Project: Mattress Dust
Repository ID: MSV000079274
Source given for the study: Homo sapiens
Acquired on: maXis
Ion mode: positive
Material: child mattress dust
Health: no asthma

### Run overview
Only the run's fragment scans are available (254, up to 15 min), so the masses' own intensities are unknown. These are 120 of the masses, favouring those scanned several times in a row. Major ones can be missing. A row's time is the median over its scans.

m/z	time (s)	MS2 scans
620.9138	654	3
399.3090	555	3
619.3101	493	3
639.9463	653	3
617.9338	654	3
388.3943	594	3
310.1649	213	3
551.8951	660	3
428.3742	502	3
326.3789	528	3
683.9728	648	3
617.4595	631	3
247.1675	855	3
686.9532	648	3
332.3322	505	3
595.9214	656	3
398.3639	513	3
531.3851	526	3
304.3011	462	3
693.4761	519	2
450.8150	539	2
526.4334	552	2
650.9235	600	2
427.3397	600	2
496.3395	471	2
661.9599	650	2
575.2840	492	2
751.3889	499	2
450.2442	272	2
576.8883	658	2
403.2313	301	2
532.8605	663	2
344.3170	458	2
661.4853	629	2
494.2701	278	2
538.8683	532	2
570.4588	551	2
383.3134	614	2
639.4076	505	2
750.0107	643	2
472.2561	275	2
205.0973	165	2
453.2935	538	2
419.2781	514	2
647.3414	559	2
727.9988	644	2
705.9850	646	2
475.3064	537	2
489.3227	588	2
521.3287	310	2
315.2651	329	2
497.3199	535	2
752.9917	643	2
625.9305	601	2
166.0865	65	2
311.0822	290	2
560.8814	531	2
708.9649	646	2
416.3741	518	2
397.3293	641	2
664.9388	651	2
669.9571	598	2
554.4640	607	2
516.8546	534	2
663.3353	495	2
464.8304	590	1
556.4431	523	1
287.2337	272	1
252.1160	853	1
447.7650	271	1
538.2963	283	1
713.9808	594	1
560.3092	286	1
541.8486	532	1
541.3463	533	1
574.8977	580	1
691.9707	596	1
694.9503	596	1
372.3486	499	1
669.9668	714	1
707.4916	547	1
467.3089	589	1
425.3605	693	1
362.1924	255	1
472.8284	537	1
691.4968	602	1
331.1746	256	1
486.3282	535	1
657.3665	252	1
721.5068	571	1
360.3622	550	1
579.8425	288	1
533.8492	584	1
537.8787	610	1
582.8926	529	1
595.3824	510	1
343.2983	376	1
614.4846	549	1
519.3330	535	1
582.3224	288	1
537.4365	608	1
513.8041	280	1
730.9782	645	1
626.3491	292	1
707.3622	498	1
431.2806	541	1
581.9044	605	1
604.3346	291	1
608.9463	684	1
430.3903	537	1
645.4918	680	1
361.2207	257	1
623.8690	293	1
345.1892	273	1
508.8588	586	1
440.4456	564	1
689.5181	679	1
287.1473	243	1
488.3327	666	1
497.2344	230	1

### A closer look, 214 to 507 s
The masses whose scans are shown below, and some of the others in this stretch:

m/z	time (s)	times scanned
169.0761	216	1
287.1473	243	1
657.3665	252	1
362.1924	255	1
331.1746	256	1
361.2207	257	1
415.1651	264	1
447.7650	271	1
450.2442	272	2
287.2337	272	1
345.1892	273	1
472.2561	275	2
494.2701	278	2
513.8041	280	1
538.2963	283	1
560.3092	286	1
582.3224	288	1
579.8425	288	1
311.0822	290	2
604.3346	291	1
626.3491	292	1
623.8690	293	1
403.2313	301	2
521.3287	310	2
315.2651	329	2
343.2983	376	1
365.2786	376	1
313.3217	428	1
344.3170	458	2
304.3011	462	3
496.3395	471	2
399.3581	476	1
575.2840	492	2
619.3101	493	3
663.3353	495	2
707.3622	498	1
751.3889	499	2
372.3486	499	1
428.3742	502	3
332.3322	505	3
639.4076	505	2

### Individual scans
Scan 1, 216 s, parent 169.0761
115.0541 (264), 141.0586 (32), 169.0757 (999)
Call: [M+H]+ of C11H8N2; best candidate, uncertain: Norharman, c1ccc2c(c1)[nH]c1cnccc12. Class: Indoles and derivatives. A better scan would help confirm this.
Chance of each structure for C11H8N2 [M+H]+: 0.55 Norharman, c1ccc2c(c1)[nH]c1cnccc12; 0.04 5-Carboline, c1ccc2c(c1)[nH]c1ccncc12; 0.41 none of these

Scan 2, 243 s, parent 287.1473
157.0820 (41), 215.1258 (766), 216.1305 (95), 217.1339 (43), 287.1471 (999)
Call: C12H24NaO6+; most likely C12H24O6 as [M+Na]+. No structure assigned. Class: Carboxylic acids and derivatives. A better scan would help confirm this.
Chance of each structure for C12H24O6 [M+Na]+: 0.21 3-[2-[2-(2-propoxyethoxy)ethoxy]ethoxy]propanoic acid, CCCOCCOCCOCCOCCC(=O)O; 0.04 CC(O)COC(C)COC(C)COC(C)C(=O)O (in silico); 0.75 none of these

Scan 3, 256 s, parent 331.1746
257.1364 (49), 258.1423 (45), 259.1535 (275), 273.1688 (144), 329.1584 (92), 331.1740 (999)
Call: Ion formula probably C14H28NaO7+. A better scan would help confirm this.
Chance of each structure for C14H28O7 [M+Na]+: 0.10 CCCOCCOCCOCCOCCOCCC(=O)O; 0.07 2-[2-[2-[2-(2-butoxyethoxy)ethoxy]ethoxy]ethoxy]acetic acid, CCCCOCCOCCOCCOCCOCC(=O)O; 0.03 CC(CO)OCC(C)OCC(C)OCC(C)OCC(=O)O; 0.80 none of these

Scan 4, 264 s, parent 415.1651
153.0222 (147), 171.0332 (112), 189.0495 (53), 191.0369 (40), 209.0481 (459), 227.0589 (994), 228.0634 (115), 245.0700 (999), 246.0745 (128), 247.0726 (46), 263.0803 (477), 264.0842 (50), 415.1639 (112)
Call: Tentative formulas, best first: C17H27N4O6S+, score 0.09.

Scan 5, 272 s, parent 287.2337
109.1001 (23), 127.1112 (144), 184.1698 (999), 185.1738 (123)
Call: Fragment formulas: 184.1698 C11H22NO+, 127.1112 C8H15O+. Likely carboxymethyl-dimethyl-[3-(octanoylamino)propyl]azanium, CCCCCCCC(=O)NCCC[N+](C)(C)CC(=O)[O-] (C15H30N2O3, [M+H]+).
Chance of each structure for C15H30N2O3 [M+H]+: 0.82 carboxymethyl-dimethyl-[3-(octanoylamino)propyl]azanium, CCCCCCCC(=O)NCCC[N+](C)(C)CC(=O)[O-]; 0.18 none of these

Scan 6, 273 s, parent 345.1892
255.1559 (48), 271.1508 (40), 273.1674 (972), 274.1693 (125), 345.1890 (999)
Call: Tentatively CCCCOCCOCCOCCOCCOCCC(=O)O or a related isomer (C15H30O7, [M+Na]+).
Chance of each structure for C15H30O7 [M+Na]+: 0.41 CCCCOCCOCCOCCOCCOCCC(=O)O; 0.59 none of these

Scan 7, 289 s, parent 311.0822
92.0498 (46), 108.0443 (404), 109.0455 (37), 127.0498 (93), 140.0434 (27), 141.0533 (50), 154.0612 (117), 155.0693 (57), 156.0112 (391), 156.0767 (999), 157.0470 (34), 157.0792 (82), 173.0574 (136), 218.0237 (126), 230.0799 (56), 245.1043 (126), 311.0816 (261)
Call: Likely Sulfadimethoxine, COc1cc(NS(=O)(=O)c2ccc(N)cc2)nc(OC)n1 (C12H14N4O4S, [M+H]+).
Chance of each structure for C12H14N4O4S [M+H]+: 0.78 Sulfadimethoxine, COc1cc(NS(=O)(=O)c2ccc(N)cc2)nc(OC)n1; 0.09 sulphamoprine, COc1cc(OC)nc(NS(=O)(=O)c2ccc(N)cc2)n1; 0.05 Sulfadoxine, COc1ncnc(NS(=O)(=O)c2ccc(N)cc2)c1OC; 0.08 none of these

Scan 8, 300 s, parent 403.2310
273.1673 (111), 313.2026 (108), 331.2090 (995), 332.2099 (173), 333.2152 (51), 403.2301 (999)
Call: C18H36NaO8+; most likely C18H36O8 as [M+Na]+. No structure assigned.

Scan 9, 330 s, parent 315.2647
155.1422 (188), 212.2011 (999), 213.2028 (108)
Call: Fragment formulas: 212.2011 C13H26NO+, 155.1422 C10H19O+. [M+H]+ of C17H34N2O3; best candidate, uncertain: 2-[3-(decanoylamino)propyl-dimethylazaniumyl]acetate, CCCCCCCCCC(=O)NCCC[N+](C)(C)CC(=O)[O-].
Chance of each structure for C17H34N2O3 [M+H]+: 0.54 2-[3-(decanoylamino)propyl-dimethylazaniumyl]acetate, CCCCCCCCCC(=O)NCCC[N+](C)(C)CC(=O)[O-]; 0.46 none of these

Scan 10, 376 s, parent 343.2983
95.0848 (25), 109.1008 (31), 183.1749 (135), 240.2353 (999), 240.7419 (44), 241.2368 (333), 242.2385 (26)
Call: Ion formula C19H39N2O3+; adduct and structure open. Another ion of the same compound would help confirm this. Some main peaks are unassigned, so the spectrum may be mixed.

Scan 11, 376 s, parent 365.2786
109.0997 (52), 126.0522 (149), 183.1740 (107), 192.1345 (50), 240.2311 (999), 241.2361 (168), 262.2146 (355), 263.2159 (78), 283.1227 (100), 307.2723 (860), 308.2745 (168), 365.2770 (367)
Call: Peaks explained: 240.2311 C15H30NO+, 192.1345 C10H19NNaO+, 183.1740 C12H23O+, 126.0522 C4H9NNaO2+. [M+Na]+ of C19H38N2O3: Lauramidopropyl betaine, CCCCCCCCCCCC(=O)NCCC[N+](C)(C)CC(=O)[O-], or an isomer much like it.

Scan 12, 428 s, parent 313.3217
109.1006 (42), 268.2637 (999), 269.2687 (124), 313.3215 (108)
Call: Neutral losses: C2H7N to 268.2637. Assigned ions: 268.2637 C17H34NO+, 109.1006 C8H13+. Likely N-[3-(dimethylamino)propyl]tetradecanamide, CCCCCCCCCCCCCC(=O)NCCCN(C)C or a close isomer (C19H40N2O, [M+H]+).

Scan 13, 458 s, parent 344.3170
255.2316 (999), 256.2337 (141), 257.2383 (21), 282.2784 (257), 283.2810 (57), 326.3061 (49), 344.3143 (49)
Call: Peaks explained: 326.3061 C20H40NO2+, 282.2784 C18H36NO+, 255.2316 C16H31O2+. Ion formula probably C20H42NO3+.

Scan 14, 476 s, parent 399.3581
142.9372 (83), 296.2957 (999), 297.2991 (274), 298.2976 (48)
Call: Likely pendecamaine, CCCCCCCCCCCCCCCC(=O)NCCC[N+](C)(C)CC(=O)[O-] or a close isomer (C23H46N2O3, [M+H]+). Class: Carboxylic acids and derivatives.

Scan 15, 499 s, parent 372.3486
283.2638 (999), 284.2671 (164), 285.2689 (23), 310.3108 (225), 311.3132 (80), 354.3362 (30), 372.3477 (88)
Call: Peaks explained: 310.3108 C20H40NO+, 283.2638 C18H35O2+. C22H46NO3+; most likely C22H45NO3 as [M+H]+. No structure assigned.
Chance of each structure for C22H46NO3 [M]+: 0.11 2-hexadecanoyloxyethyl-(2-hydroxyethyl)-dimethylazanium, CCCCCCCCCCCCCCCC(=O)OCC[N+](C)(C)CCO; 0.89 none of these

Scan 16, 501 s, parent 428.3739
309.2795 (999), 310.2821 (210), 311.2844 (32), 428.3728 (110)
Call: Tentatively CCCCCCCCC=CCCCCCCCC(=O)OCC[N+](C)(CCO)CCO or a related isomer (C25H50NO4, [M]+).

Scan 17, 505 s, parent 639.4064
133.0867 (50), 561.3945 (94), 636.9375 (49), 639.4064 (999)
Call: Ion formula probably C33H60NaO10+.

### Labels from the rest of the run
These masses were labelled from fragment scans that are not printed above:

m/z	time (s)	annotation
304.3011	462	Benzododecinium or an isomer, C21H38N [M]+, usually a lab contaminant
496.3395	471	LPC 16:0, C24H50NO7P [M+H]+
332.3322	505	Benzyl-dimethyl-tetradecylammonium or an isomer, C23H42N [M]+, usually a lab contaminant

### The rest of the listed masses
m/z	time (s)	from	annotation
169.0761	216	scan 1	tentatively Norharman, C11H8N2 [M+H]+
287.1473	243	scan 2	probably C12H24O6 [M+Na]+
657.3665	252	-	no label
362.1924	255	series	probably an ethoxylated polymer, in a series 44.026 Da apart in neutral mass
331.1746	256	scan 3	tentatively C14H28NaO7+
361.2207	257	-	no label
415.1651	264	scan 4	no label
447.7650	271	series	probably an ethoxylated polymer, in a series 44.026 Da apart in neutral mass
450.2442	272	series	probably an ethoxylated polymer, in a series 44.026 Da apart in neutral mass
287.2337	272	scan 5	likely carboxymethyl-dimethyl-[3-(octanoylamino)propyl]azanium, C15H30N2O3 [M+H]+, usually a lab contaminant
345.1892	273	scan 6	tentatively CCCCOCCOCCOCCOCCOCCC(=O)O or an isomer, C15H30O7 [M+Na]+, usually a lab contaminant
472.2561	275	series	probably an ethoxylated polymer, in a series 44.026 Da apart in neutral mass
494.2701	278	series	probably an ethoxylated polymer, in a series 44.026 Da apart in neutral mass
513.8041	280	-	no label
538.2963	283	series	probably an ethoxylated polymer, in a series 44.026 Da apart in neutral mass
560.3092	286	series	probably an ethoxylated polymer, in a series 44.026 Da apart in neutral mass
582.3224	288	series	probably an ethoxylated polymer, in a series 44.026 Da apart in neutral mass
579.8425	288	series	probably an ethoxylated polymer, in a series 44.026 Da apart in neutral mass
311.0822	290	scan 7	likely Sulfadimethoxine, C12H14N4O4S [M+H]+, often an added standard
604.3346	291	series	probably an ethoxylated polymer, in a series 44.026 Da apart in neutral mass
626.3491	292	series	probably an ethoxylated polymer, in a series 44.026 Da apart in neutral mass
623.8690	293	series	probably an ethoxylated polymer, in a series 44.026 Da apart in neutral mass
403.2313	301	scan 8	probably C18H36O8 [M+Na]+
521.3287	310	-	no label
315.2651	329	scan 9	tentatively 2-[3-(decanoylamino)propyl-dimethylazaniumyl]acetate, C17H34N2O3 [M+H]+, usually a lab contaminant
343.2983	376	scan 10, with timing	probably [M+H]+ of the molecule that gives 365.2786 (Lauramidopropyl betaine or an isomer), usually a lab contaminant
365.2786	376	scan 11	Lauramidopropyl betaine or an isomer, C19H38N2O3 [M+Na]+, usually a lab contaminant
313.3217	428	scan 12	likely N-[3-(dimethylamino)propyl]tetradecanamide or an isomer, C19H40N2O [M+H]+, usually a lab contaminant
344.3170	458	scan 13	tentatively C20H42NO3+
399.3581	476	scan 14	likely pendecamaine or an isomer, C23H46N2O3 [M+H]+, usually a lab contaminant
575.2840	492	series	probably an ethoxylated polymer, in a series 44.026 Da apart in neutral mass
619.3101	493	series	probably an ethoxylated polymer, in a series 44.026 Da apart in neutral mass
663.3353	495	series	probably an ethoxylated polymer, in a series 44.026 Da apart in neutral mass
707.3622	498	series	probably an ethoxylated polymer, in a series 44.026 Da apart in neutral mass
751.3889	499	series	probably an ethoxylated polymer, in a series 44.026 Da apart in neutral mass
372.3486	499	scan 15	probably C22H45NO3 [M+H]+
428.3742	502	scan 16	tentatively CCCCCCCCC=CCCCCCCCC(=O)OCC[N+](C)(CCO)CCO or an isomer, C25H50NO4 [M]+, usually a lab contaminant
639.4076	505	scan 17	tentatively C33H60NaO10+

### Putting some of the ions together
- At 376 s, 2 masses probably come from one molecule, Lauramidopropyl betaine or an isomer (C19H38N2O3), usually a lab contaminant: 365.2786 [M+Na]+ and 343.2983 [M+H]+.